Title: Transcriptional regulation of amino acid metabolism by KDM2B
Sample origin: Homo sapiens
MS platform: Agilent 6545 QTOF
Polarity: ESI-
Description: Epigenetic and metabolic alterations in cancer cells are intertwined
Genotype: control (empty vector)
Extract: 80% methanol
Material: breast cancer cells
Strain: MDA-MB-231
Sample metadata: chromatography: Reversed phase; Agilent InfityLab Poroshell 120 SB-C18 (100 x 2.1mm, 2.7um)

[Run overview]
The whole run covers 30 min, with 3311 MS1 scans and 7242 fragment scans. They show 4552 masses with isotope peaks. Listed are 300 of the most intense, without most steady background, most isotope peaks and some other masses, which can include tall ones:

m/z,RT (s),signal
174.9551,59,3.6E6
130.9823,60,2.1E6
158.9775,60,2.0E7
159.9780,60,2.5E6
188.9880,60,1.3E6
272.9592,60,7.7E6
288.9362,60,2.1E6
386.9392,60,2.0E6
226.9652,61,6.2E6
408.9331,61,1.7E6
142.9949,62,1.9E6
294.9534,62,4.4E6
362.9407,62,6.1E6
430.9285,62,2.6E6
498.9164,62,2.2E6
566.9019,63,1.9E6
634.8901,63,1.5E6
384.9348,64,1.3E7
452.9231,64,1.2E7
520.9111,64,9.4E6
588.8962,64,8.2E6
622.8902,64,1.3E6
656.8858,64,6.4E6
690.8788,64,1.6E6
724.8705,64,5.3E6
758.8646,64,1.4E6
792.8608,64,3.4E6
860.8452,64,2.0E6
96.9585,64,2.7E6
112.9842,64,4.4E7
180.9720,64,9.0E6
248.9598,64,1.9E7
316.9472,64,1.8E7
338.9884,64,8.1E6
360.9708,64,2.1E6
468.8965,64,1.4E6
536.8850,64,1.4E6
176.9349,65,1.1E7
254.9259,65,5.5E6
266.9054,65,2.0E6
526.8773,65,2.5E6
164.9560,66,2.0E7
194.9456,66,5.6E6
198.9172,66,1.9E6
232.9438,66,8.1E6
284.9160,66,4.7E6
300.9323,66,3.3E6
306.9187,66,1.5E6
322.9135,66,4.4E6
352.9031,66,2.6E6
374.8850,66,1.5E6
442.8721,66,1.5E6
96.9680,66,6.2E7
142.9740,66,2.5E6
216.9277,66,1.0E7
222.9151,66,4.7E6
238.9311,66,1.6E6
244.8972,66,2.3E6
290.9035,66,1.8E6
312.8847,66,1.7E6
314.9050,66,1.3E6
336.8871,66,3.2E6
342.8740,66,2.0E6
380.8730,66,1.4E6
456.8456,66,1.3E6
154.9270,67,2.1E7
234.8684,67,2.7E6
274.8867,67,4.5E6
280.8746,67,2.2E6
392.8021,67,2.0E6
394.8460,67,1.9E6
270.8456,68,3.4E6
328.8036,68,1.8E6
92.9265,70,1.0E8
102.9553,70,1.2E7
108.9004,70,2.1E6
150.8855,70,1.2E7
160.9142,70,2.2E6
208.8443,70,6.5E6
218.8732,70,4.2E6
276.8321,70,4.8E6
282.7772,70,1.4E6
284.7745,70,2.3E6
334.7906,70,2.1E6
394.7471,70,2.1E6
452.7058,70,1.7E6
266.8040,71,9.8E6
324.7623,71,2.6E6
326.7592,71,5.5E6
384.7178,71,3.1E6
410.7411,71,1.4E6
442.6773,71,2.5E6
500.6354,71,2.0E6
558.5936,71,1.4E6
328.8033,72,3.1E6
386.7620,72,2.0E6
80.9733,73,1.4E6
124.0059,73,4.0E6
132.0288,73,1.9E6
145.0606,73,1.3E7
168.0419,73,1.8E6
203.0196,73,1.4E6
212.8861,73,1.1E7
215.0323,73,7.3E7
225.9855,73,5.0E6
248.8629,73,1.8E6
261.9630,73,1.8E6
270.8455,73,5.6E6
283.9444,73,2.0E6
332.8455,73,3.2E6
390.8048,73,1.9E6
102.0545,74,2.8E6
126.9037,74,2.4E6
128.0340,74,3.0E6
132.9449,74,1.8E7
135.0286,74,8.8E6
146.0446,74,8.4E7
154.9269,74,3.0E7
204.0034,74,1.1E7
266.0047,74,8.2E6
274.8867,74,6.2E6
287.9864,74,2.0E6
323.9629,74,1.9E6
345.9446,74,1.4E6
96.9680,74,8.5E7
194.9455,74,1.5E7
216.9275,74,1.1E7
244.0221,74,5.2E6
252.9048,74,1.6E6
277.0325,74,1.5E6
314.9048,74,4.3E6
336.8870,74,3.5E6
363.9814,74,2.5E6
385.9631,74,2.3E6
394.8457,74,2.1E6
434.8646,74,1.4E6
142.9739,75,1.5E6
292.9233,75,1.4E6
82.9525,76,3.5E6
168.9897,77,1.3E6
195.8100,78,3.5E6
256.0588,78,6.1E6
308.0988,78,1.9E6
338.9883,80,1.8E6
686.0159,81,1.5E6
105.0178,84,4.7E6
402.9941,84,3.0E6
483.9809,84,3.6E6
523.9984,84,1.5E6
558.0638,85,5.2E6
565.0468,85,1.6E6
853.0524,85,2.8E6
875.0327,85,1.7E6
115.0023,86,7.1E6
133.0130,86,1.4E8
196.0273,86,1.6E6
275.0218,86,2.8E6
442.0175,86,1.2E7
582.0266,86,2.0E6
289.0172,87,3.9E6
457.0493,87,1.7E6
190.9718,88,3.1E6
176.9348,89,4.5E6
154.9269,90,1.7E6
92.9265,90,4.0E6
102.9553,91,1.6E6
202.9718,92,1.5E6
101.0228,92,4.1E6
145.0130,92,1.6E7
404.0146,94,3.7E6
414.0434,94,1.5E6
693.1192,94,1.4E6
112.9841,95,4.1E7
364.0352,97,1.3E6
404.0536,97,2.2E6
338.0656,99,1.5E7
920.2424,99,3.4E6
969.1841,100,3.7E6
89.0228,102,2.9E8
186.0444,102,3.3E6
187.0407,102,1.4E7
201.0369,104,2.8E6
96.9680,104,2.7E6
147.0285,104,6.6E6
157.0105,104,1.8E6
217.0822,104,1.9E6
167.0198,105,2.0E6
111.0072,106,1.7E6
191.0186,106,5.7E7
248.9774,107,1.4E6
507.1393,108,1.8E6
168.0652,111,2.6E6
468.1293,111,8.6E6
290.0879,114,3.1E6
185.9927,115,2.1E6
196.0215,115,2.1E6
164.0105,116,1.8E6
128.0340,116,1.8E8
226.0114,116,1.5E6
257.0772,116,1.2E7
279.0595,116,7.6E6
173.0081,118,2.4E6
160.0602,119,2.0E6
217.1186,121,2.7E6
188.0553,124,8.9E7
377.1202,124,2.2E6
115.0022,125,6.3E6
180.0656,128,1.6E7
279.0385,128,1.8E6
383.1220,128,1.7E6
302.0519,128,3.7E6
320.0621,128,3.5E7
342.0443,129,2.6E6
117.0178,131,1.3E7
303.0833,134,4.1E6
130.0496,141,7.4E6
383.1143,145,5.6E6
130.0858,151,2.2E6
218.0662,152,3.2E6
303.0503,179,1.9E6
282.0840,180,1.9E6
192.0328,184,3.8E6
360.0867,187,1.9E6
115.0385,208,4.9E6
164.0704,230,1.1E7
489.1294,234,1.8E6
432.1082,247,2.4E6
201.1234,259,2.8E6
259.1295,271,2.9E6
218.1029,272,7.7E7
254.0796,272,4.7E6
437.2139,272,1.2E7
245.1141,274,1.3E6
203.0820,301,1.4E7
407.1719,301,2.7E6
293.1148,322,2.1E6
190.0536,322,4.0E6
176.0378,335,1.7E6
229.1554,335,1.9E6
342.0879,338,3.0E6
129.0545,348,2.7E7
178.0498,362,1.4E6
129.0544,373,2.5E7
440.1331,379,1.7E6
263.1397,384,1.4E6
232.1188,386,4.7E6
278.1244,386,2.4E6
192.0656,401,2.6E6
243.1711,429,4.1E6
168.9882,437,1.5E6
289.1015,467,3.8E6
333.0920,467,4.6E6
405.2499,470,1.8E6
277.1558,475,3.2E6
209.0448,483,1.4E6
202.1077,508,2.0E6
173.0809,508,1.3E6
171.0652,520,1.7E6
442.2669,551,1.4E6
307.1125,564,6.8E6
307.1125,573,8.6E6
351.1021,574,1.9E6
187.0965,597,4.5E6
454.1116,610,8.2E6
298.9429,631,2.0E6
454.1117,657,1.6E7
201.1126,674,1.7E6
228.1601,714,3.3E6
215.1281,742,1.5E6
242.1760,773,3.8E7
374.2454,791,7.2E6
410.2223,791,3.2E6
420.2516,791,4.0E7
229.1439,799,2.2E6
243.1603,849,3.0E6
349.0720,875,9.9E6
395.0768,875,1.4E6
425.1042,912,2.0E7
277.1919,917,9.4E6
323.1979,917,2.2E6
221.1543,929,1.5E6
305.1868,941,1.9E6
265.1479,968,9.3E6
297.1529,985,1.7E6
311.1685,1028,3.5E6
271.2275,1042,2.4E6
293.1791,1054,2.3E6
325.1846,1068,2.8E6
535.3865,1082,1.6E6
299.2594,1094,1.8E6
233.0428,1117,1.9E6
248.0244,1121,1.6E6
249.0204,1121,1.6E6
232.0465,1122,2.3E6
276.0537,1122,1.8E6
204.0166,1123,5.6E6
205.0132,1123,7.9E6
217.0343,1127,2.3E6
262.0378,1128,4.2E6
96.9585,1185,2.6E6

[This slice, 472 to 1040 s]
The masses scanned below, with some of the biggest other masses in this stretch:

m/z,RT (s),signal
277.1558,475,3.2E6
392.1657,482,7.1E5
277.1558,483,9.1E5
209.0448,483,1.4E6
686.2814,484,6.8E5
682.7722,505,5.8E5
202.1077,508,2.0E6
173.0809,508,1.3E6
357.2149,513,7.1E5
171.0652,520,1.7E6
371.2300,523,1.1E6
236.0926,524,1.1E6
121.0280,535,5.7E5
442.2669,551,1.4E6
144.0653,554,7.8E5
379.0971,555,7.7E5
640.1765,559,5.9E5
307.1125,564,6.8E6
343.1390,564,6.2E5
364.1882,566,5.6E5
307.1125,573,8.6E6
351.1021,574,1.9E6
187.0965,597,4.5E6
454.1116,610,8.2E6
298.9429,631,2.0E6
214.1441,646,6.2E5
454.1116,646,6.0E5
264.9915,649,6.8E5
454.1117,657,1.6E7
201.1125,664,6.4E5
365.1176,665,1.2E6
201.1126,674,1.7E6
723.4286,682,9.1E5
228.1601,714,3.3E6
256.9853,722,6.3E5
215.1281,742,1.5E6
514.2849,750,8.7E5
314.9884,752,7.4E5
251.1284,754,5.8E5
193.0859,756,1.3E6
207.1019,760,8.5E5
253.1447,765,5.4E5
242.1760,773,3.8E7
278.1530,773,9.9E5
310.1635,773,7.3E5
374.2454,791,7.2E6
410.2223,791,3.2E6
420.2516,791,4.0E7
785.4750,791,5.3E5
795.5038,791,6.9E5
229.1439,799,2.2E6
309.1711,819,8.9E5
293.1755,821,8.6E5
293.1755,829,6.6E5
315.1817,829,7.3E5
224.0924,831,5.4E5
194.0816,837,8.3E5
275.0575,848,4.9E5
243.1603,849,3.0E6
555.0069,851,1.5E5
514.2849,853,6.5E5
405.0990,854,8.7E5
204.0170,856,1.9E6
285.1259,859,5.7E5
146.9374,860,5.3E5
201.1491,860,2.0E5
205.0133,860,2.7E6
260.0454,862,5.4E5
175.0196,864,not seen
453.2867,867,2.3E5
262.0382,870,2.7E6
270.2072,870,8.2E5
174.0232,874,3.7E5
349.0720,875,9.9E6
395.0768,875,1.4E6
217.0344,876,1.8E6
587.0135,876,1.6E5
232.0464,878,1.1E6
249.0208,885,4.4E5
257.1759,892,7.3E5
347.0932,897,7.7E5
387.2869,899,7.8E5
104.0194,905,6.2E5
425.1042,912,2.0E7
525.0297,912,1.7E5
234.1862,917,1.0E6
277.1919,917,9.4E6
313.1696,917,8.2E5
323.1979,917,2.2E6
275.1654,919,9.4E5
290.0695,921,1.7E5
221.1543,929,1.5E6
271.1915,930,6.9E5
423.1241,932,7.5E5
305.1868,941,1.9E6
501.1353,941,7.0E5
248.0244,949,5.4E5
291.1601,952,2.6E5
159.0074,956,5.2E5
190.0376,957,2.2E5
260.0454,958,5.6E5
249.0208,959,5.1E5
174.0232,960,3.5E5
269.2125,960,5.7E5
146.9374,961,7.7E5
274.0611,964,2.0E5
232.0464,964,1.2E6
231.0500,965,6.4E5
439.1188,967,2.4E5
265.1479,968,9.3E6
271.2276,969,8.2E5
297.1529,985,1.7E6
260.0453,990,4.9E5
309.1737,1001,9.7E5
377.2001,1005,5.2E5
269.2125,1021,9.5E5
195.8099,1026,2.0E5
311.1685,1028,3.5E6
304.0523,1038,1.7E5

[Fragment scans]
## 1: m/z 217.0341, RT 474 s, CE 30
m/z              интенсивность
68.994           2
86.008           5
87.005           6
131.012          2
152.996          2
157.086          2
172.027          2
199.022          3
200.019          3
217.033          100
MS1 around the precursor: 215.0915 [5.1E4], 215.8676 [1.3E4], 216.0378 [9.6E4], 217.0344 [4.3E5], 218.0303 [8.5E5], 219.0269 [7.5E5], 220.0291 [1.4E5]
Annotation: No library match. Formula: undetermined. Mass differences fit H2O to 199.022.

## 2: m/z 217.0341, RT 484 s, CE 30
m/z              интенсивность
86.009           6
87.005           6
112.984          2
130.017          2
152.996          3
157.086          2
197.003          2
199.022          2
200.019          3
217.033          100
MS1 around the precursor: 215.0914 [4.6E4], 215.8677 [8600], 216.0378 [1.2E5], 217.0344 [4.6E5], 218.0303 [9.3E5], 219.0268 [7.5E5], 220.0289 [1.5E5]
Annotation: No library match. Formula: undetermined. Mass differences fit H2O to 199.022.

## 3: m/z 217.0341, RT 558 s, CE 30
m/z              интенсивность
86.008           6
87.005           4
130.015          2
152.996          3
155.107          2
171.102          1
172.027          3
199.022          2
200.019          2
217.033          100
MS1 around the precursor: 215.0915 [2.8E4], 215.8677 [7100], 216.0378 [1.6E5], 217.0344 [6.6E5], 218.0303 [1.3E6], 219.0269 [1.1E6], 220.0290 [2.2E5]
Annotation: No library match. Formula: undetermined. Mass differences fit H2O to 199.022.

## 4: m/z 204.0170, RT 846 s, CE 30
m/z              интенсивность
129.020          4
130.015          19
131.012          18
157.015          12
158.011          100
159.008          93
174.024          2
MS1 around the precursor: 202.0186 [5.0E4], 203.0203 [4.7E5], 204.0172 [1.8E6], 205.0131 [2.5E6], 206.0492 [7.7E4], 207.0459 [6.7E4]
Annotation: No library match. Formula candidates: C5H7N3O4P-, score 0.17. Mass differences fit CH2O2 to 158.011, C2H2O3 to 130.015.

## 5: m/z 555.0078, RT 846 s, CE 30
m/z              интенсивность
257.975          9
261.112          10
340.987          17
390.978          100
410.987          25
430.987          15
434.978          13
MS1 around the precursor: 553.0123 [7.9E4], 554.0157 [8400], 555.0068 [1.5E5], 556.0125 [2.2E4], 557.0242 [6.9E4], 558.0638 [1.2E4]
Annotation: Reads as inorganic or metal-containing ion.

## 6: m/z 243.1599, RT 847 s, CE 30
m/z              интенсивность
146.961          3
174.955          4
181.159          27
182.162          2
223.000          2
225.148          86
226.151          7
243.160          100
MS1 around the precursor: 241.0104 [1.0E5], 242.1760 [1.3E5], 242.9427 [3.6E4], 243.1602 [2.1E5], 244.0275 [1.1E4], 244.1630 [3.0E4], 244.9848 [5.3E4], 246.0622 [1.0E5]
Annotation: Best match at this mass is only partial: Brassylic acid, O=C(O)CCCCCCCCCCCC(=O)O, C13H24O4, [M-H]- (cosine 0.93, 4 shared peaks). Formula candidates: C13H23O4-, score 0.94. The first would be C13H24O4 as [M-H]-. If C13H23O4-: assigned ions: 225.148 C13H21O3-, 181.159 C12H21O-. Mass differences fit H2O to 225.148.

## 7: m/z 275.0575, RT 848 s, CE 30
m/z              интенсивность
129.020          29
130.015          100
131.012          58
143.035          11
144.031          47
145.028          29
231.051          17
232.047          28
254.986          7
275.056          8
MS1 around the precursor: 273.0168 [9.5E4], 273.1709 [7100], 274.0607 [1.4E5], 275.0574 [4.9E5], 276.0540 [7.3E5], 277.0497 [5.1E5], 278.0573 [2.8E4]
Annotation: Probably not a sample metabolite as such: nickel adduct ion, NiC12H15N3O-.

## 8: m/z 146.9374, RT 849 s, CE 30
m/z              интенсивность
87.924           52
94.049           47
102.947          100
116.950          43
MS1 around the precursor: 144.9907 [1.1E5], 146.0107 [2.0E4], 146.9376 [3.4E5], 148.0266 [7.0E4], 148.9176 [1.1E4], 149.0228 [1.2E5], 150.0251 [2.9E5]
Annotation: Reads as inorganic or metal-containing ion.

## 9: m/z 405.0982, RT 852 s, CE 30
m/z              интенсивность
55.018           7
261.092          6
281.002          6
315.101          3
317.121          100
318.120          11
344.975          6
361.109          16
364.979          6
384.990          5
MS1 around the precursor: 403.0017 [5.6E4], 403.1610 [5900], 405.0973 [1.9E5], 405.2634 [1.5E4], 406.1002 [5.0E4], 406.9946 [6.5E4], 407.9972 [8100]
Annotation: Ion formula probably C23H17O7-.

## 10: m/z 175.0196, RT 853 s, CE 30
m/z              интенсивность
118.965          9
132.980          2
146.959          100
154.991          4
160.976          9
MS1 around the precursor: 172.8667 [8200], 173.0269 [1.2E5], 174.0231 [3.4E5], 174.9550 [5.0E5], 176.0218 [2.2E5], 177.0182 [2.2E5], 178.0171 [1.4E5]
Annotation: Reads as inorganic or metal-containing ion.

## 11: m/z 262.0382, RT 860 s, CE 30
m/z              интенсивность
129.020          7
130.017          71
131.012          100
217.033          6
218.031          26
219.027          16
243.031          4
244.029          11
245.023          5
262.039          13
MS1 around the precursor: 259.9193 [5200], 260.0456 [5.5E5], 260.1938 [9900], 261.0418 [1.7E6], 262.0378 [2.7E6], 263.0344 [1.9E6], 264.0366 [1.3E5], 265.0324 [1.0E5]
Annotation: Reads as metal adduct ion.

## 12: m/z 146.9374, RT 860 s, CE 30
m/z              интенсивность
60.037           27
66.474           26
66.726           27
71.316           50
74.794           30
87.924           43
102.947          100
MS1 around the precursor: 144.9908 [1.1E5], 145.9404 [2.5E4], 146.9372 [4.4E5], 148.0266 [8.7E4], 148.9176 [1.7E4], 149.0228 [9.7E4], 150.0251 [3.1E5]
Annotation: Reads as inorganic or metal-containing ion.

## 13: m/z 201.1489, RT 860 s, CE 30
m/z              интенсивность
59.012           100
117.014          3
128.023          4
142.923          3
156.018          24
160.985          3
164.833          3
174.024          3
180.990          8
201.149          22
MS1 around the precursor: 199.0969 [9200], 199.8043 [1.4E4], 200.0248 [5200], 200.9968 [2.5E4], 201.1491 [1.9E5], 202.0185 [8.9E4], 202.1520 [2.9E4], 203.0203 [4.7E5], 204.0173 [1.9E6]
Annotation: C11H21O3-; most likely C11H22O3 as [M-H]-. No structure assigned.
Annotated peaks:
- 201.149 C11H21O3- precursor
- 59.012 C2H3O2-

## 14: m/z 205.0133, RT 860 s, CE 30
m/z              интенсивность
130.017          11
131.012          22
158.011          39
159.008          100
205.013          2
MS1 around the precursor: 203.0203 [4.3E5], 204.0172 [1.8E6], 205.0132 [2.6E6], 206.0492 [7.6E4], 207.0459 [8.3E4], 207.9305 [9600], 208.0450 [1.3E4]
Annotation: Ion formula probably C10H5O5-. This ion alone may not settle the call.

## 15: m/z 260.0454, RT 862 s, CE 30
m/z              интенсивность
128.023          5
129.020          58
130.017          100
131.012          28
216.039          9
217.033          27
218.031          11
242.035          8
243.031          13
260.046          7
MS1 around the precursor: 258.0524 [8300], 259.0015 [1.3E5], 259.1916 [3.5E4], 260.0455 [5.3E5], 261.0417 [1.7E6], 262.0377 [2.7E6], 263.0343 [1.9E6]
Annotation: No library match. Formula: undetermined.

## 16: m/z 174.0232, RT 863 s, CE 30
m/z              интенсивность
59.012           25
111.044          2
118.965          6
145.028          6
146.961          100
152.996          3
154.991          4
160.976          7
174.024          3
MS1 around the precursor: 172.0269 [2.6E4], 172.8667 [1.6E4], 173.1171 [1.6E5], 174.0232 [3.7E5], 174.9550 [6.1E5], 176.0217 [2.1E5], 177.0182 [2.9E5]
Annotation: Reads as inorganic or metal-containing ion.

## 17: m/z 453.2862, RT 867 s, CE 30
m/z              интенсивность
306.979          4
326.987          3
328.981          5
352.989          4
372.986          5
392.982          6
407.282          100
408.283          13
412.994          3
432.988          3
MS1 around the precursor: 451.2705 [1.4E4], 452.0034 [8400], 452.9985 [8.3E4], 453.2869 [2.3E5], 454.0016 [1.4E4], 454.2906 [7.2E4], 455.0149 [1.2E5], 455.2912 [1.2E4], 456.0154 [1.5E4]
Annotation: Ion formula probably C25H41O7-.

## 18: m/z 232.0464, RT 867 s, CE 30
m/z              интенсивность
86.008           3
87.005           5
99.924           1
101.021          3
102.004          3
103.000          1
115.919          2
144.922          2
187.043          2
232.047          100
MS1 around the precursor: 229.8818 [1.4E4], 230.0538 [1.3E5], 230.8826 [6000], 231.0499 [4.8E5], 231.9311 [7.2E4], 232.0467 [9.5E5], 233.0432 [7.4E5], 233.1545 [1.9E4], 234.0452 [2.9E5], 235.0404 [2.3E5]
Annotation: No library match. Formula: undetermined.

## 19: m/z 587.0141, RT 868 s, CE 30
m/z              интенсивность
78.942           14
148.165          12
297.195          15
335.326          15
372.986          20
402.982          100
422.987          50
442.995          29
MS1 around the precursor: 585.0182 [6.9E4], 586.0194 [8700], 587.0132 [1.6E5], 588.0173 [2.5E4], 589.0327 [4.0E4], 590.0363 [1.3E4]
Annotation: Reads as inorganic or metal-containing ion. A better scan would help confirm this.

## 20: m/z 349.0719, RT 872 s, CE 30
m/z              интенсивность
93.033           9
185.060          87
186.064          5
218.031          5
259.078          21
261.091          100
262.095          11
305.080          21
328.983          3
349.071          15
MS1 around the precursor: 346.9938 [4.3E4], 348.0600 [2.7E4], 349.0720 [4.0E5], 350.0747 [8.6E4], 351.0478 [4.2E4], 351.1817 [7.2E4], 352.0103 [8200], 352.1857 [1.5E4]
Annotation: C20H13O6-; most likely C20H14O6 as [M-H]-. No structure assigned.

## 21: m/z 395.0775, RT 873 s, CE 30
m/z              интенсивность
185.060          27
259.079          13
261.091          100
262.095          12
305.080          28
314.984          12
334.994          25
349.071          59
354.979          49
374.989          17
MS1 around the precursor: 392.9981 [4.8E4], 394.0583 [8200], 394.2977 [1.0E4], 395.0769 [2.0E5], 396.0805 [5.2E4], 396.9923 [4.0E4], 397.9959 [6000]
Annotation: Appears at about the same time as scan 20, and the two masses fit one molecule, C20H14O6, as [M-H]- there and [M+HCOO]- here. So this ion is probably C21H15O8-.

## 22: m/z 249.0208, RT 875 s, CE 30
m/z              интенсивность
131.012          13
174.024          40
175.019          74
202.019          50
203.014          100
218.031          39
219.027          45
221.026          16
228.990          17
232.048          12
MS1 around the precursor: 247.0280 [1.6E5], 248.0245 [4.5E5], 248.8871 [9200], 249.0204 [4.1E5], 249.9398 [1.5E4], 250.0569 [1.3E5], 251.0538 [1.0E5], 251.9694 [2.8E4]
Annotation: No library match. Formula: undetermined. Mass differences fit CH2O2 to 203.014, C2H2O3 to 175.019.

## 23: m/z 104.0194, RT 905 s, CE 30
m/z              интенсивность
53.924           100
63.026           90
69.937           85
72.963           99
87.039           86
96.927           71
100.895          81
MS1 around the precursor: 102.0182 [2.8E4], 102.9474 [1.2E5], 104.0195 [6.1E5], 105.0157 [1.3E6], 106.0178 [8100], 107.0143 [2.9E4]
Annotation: Reads as inorganic or metal-containing ion.

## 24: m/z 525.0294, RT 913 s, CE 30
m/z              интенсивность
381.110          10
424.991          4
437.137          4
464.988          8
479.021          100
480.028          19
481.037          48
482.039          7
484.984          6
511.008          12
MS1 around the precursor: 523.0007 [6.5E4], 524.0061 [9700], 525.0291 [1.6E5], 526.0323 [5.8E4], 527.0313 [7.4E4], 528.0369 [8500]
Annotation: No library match. Formula: undetermined. Mass differences fit CO2 to 481.037, CH2O2 to 479.021.

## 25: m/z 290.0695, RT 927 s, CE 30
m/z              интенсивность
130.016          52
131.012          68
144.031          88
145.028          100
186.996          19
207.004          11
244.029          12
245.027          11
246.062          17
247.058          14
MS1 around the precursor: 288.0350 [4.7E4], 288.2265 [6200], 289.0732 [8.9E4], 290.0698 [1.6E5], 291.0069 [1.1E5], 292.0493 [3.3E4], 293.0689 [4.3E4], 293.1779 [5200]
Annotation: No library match. Formula candidates: C14H13ClN3O2-, score 0.73. The first would be C14H14ClN3O2 as [M-H]-. If C14H13ClN3O2-: fragments: 145.028 C9H5O2-, 144.031 C5H7ClN3-, 130.016 C4H5ClN3-.

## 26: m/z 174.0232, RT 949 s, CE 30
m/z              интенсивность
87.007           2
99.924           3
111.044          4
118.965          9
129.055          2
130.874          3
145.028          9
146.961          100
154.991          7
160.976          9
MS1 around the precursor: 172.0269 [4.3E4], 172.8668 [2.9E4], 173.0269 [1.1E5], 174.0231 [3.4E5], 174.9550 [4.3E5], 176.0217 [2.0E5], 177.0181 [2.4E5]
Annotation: Reads as inorganic or metal-containing ion.

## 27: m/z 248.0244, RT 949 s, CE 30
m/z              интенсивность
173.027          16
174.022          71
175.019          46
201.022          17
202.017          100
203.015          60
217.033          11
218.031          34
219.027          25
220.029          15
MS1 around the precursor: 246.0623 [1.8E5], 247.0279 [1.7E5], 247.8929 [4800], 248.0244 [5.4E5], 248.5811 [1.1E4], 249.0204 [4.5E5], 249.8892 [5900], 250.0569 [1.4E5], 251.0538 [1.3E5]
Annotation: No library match. Formula: undetermined. Mass differences fit CO to 220.029, CH2O2 to 202.017, C2H2O3 to 174.022.

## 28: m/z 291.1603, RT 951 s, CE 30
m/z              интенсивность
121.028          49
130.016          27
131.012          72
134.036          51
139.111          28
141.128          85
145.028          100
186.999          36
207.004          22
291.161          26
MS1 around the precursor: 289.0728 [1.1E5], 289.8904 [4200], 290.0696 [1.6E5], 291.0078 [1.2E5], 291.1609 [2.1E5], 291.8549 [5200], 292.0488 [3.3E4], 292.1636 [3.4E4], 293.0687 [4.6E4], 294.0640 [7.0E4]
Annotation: Tentatively monoisononyl phthalate, CC(C)CCCCCCOC(=O)c1ccccc1C(=O)O or a related isomer (C17H24O4, [M-H]-). Likely class: Benzene and substituted derivatives.
Ranked candidates for C17H24O4 [M-H]-:
- monoisononyl phthalate, CC(C)CCCCCCOC(=O)c1ccccc1C(=O)O 0.23
- 2-nonoxycarbonylbenzoic acid, CCCCCCCCCOC(=O)c1ccccc1C(=O)O 0.17
- none of these 0.60
Annotated peaks:
- 291.161 C17H23O4- precursor
- 145.028 C9H5O2-
- 141.128 C9H17O-
- 139.111 C9H15O-
- 134.036 C8H6O2-•
- 121.028 C7H5O2-

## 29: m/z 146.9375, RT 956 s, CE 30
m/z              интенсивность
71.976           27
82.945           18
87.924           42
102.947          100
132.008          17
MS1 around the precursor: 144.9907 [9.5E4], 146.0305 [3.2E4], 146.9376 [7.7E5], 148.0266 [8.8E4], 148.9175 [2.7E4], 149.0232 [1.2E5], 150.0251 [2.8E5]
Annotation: Reads as inorganic or metal-containing ion.

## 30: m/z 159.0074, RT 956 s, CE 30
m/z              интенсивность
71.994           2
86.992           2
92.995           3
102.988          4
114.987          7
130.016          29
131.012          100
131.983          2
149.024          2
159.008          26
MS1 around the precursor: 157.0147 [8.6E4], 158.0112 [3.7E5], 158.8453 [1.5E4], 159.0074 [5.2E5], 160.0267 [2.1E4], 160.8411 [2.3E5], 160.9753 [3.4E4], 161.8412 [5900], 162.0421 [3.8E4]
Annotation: C9H3O3-; most likely C9H4O3 as [M-H]-. No structure assigned.

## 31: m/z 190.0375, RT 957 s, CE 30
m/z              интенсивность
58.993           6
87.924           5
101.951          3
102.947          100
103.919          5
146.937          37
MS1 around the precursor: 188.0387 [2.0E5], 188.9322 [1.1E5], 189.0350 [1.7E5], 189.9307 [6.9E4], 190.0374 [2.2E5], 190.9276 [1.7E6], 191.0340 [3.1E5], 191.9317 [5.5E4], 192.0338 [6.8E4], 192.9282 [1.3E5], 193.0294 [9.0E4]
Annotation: Reads as inorganic or metal-containing ion.

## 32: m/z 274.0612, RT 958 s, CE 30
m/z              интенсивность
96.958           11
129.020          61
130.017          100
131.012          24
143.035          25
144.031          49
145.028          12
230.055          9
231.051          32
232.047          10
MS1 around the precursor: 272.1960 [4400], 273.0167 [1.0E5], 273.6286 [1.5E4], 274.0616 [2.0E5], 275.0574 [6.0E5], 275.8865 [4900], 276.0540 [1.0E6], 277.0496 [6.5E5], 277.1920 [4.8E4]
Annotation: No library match. Formula: undetermined.

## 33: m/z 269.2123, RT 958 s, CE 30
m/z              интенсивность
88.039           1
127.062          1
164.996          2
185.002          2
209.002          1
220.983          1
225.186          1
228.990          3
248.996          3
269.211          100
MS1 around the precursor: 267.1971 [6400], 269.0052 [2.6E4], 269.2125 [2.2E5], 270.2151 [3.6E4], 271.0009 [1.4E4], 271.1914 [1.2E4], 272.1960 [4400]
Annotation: Ion formula probably C16H29O3-. A better scan would help confirm this.

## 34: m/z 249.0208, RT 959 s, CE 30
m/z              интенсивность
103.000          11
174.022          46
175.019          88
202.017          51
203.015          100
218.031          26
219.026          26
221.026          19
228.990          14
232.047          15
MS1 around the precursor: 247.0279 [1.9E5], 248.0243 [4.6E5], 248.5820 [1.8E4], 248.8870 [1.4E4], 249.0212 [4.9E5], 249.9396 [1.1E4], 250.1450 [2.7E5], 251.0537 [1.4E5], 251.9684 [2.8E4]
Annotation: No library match. Formula: undetermined. Mass differences fit CH2O2 to 203.015, C2H2O3 to 175.019.

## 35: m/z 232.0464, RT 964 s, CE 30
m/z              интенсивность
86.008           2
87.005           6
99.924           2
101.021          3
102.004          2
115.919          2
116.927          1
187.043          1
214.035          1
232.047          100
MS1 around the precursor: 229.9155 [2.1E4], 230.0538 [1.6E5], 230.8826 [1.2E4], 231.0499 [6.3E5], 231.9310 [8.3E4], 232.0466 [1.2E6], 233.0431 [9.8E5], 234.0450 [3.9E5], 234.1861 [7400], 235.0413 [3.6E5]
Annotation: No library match. Formula: undetermined. Mass differences fit H2O to 214.035.

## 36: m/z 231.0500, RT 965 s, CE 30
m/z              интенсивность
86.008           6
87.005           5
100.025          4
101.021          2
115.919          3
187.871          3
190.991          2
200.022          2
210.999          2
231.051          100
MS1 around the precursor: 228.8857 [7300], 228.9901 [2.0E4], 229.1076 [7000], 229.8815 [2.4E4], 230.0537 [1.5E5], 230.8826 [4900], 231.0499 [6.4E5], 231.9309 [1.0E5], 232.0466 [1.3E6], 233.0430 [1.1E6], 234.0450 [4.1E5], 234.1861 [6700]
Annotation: Reads as inorganic or metal-containing ion. A better scan would help confirm this.

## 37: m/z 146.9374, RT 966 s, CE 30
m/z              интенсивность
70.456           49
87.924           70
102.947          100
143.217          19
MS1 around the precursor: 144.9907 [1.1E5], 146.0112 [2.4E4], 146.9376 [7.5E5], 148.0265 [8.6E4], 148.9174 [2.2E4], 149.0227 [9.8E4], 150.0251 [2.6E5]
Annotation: Probably not a sample metabolite as such: iron adduct ion, FeC2H3O4-.

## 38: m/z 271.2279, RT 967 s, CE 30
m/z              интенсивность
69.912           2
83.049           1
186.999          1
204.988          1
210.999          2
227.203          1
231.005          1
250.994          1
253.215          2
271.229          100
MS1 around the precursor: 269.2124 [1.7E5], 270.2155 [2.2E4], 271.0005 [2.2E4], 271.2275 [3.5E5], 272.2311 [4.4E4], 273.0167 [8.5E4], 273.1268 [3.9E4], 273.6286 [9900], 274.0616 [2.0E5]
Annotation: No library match. Formula: undetermined. Mass differences fit H2O to 253.215.

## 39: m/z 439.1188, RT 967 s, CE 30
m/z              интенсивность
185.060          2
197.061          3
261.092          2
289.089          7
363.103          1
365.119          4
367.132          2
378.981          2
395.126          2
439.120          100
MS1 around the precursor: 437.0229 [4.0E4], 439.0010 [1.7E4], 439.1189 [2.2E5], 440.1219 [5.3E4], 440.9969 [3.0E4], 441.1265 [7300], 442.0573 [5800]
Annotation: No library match. Formula candidates: C25H21F2O3S-, score 0.37. Mass differences fit CO2 to 395.126.

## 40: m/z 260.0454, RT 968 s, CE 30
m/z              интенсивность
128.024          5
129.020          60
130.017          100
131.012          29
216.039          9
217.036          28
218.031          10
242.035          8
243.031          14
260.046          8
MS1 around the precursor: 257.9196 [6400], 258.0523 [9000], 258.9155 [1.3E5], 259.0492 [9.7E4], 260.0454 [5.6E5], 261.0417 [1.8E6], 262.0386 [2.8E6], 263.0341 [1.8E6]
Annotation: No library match. Formula: undetermined.

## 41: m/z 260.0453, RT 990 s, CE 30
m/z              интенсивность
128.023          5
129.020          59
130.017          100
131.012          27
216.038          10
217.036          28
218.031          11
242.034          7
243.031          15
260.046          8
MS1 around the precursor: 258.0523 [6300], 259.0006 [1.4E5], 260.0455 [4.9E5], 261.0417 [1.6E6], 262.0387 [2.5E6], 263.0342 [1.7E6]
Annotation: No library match. Formula: undetermined.

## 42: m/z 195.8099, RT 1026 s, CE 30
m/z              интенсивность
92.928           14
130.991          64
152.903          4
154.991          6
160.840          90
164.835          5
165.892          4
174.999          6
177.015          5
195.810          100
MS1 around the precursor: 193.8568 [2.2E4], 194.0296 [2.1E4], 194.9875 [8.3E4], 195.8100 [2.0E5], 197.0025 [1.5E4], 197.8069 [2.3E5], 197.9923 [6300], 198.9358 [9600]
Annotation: Reads as inorganic or metal-containing ion. A better scan would help confirm this.

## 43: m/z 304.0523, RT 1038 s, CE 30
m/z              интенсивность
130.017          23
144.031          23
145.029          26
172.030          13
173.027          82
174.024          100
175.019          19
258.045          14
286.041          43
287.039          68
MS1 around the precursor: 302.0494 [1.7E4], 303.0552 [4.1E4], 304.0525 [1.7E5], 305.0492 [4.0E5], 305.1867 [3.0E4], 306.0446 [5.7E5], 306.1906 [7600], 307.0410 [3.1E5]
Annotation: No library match. Formula: undetermined. Mass differences fit CH2O2 to 258.045.

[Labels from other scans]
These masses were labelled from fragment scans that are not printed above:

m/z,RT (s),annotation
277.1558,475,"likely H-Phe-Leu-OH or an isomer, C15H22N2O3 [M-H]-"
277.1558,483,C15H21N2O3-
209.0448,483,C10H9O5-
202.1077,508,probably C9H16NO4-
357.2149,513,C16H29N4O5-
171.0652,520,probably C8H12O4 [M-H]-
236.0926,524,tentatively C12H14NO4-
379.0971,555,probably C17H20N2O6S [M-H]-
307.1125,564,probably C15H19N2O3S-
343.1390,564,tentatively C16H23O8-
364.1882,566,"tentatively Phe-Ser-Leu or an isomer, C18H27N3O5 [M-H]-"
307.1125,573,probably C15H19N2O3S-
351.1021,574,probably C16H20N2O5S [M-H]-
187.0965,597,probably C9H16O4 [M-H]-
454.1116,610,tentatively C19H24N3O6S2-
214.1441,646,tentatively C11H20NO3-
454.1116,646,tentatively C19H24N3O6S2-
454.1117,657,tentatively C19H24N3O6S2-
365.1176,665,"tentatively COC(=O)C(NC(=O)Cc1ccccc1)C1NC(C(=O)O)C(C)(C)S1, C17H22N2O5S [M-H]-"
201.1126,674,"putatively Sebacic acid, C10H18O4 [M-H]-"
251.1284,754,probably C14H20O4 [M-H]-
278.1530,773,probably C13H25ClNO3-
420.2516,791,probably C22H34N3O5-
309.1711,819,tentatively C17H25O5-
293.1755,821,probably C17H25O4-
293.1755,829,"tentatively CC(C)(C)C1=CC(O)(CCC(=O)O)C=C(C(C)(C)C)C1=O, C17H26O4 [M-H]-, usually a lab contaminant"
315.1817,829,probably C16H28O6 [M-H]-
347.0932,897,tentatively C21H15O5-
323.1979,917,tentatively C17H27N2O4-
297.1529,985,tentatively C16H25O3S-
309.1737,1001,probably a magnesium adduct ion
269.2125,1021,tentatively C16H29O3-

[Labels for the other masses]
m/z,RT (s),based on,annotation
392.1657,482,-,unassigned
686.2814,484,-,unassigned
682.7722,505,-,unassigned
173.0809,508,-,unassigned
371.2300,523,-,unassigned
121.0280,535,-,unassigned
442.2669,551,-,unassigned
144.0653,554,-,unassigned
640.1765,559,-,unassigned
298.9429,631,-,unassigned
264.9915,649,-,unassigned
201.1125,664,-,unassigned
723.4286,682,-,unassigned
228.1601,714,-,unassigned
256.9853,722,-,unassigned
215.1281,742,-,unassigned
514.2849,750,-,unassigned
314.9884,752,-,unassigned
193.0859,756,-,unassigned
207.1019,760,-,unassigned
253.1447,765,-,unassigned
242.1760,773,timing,probably [M-H]- of the molecule that gives 278.1530 (C13H25NO3)
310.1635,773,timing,probably [M-H+HCOONa]- of the molecule that gives 278.1530 (C13H25NO3)
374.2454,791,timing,probably [M-H]- of the molecule that gives 420.2516 (C21H33N3O3)
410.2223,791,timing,probably [M+Cl]- of the molecule that gives 420.2516 (C21H33N3O3)
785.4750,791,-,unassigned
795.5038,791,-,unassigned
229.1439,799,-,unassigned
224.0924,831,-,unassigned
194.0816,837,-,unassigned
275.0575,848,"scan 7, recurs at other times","probably a nickel adduct ion (perhaps background, or a peak's tail)"
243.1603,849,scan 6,unassigned
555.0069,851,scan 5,probably an inorganic or metal-containing ion
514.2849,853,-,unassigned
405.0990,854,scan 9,tentatively C23H17O7-
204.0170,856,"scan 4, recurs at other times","unassigned (perhaps background, or a peak's tail)"
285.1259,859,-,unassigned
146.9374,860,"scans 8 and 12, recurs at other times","probably an inorganic or metal-containing ion (perhaps background, or a peak's tail)"
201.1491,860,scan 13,probably C11H22O3 [M-H]-
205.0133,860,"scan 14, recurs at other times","tentatively C10H5O5- (perhaps background, or a peak's tail)"
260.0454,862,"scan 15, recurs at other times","unassigned (perhaps background, or a peak's tail)"
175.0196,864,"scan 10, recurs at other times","probably an inorganic or metal-containing ion (not in the survey scan, so doubtful) (perhaps background, or a peak's tail)"
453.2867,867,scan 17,tentatively C25H41O7-
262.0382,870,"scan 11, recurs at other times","probably a metal adduct ion (perhaps background, or a peak's tail)"
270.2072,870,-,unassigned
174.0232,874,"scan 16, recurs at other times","probably an inorganic or metal-containing ion (perhaps background, or a peak's tail)"
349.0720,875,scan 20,probably C20H14O6 [M-H]-
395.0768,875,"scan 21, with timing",probably [M+HCOO]- of the molecule that gives 349.0720 (C20H14O6)
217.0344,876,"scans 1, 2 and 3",unassigned
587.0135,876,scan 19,probably an inorganic or metal-containing ion
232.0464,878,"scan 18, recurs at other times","unassigned (perhaps background, or a peak's tail)"
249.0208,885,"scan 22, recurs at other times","unassigned (perhaps background, or a peak's tail)"
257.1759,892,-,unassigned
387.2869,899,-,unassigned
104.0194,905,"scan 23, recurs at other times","probably an inorganic or metal-containing ion (perhaps background, or a peak's tail)"
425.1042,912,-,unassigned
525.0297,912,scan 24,unassigned
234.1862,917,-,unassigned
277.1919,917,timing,probably [M-H]- of the molecule that gives 323.1979 (tentatively C16H26N2O2)
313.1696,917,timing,probably [M+Cl]- of the molecule that gives 323.1979 (tentatively C16H26N2O2)
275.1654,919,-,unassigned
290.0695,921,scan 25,unassigned
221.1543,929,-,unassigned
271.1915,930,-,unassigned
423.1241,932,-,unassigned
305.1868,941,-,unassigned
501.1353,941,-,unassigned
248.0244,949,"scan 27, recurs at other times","unassigned (perhaps background, or a peak's tail)"
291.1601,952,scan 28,"tentatively monoisononyl phthalate or an isomer, C17H24O4 [M-H]-, usually a lab contaminant"
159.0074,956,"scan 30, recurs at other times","probably C9H4O3 [M-H]- (perhaps background, or a peak's tail)"
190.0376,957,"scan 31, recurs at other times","probably an inorganic or metal-containing ion (perhaps background, or a peak's tail)"
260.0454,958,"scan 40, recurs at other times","unassigned (perhaps background, or a peak's tail)"
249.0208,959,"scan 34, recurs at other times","unassigned (perhaps background, or a peak's tail)"
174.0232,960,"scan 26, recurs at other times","probably an inorganic or metal-containing ion (perhaps background, or a peak's tail)"
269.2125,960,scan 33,tentatively C16H29O3-
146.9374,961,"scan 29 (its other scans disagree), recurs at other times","probably an inorganic or metal-containing ion (perhaps background, or a peak's tail)"
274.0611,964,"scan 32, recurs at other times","unassigned (perhaps background, or a peak's tail)"
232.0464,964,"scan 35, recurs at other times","unassigned (perhaps background, or a peak's tail)"
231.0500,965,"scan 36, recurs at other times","probably an inorganic or metal-containing ion (perhaps background, or a peak's tail)"
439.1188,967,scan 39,unassigned
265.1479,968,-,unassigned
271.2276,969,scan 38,unassigned
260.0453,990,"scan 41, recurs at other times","unassigned (perhaps background, or a peak's tail)"
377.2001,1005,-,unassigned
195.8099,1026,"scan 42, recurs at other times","probably an inorganic or metal-containing ion (perhaps background, or a peak's tail)"
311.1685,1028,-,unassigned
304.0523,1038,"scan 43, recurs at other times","unassigned (perhaps background, or a peak's tail)"

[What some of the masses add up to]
- At 773 s, 3 masses probably come from one molecule, C13H25NO3: 278.1530 [M+Cl]-, 242.1760 [M-H]- and 310.1635 [M-H+HCOONa]-.
- At 791 s, 3 masses probably come from one molecule, C21H33N3O3: 420.2516 [M+HCOO]-, 374.2454 [M-H]- and 410.2223 [M+Cl]-.
- At 875 s, 2 masses probably come from one molecule, C20H14O6: 349.0720 [M-H]- and 395.0768 [M+HCOO]-.
- At 917 s, 3 masses probably come from one molecule, C16H26N2O2: 323.1979 [M+HCOO]-, 277.1919 [M-H]- and 313.1696 [M+Cl]-.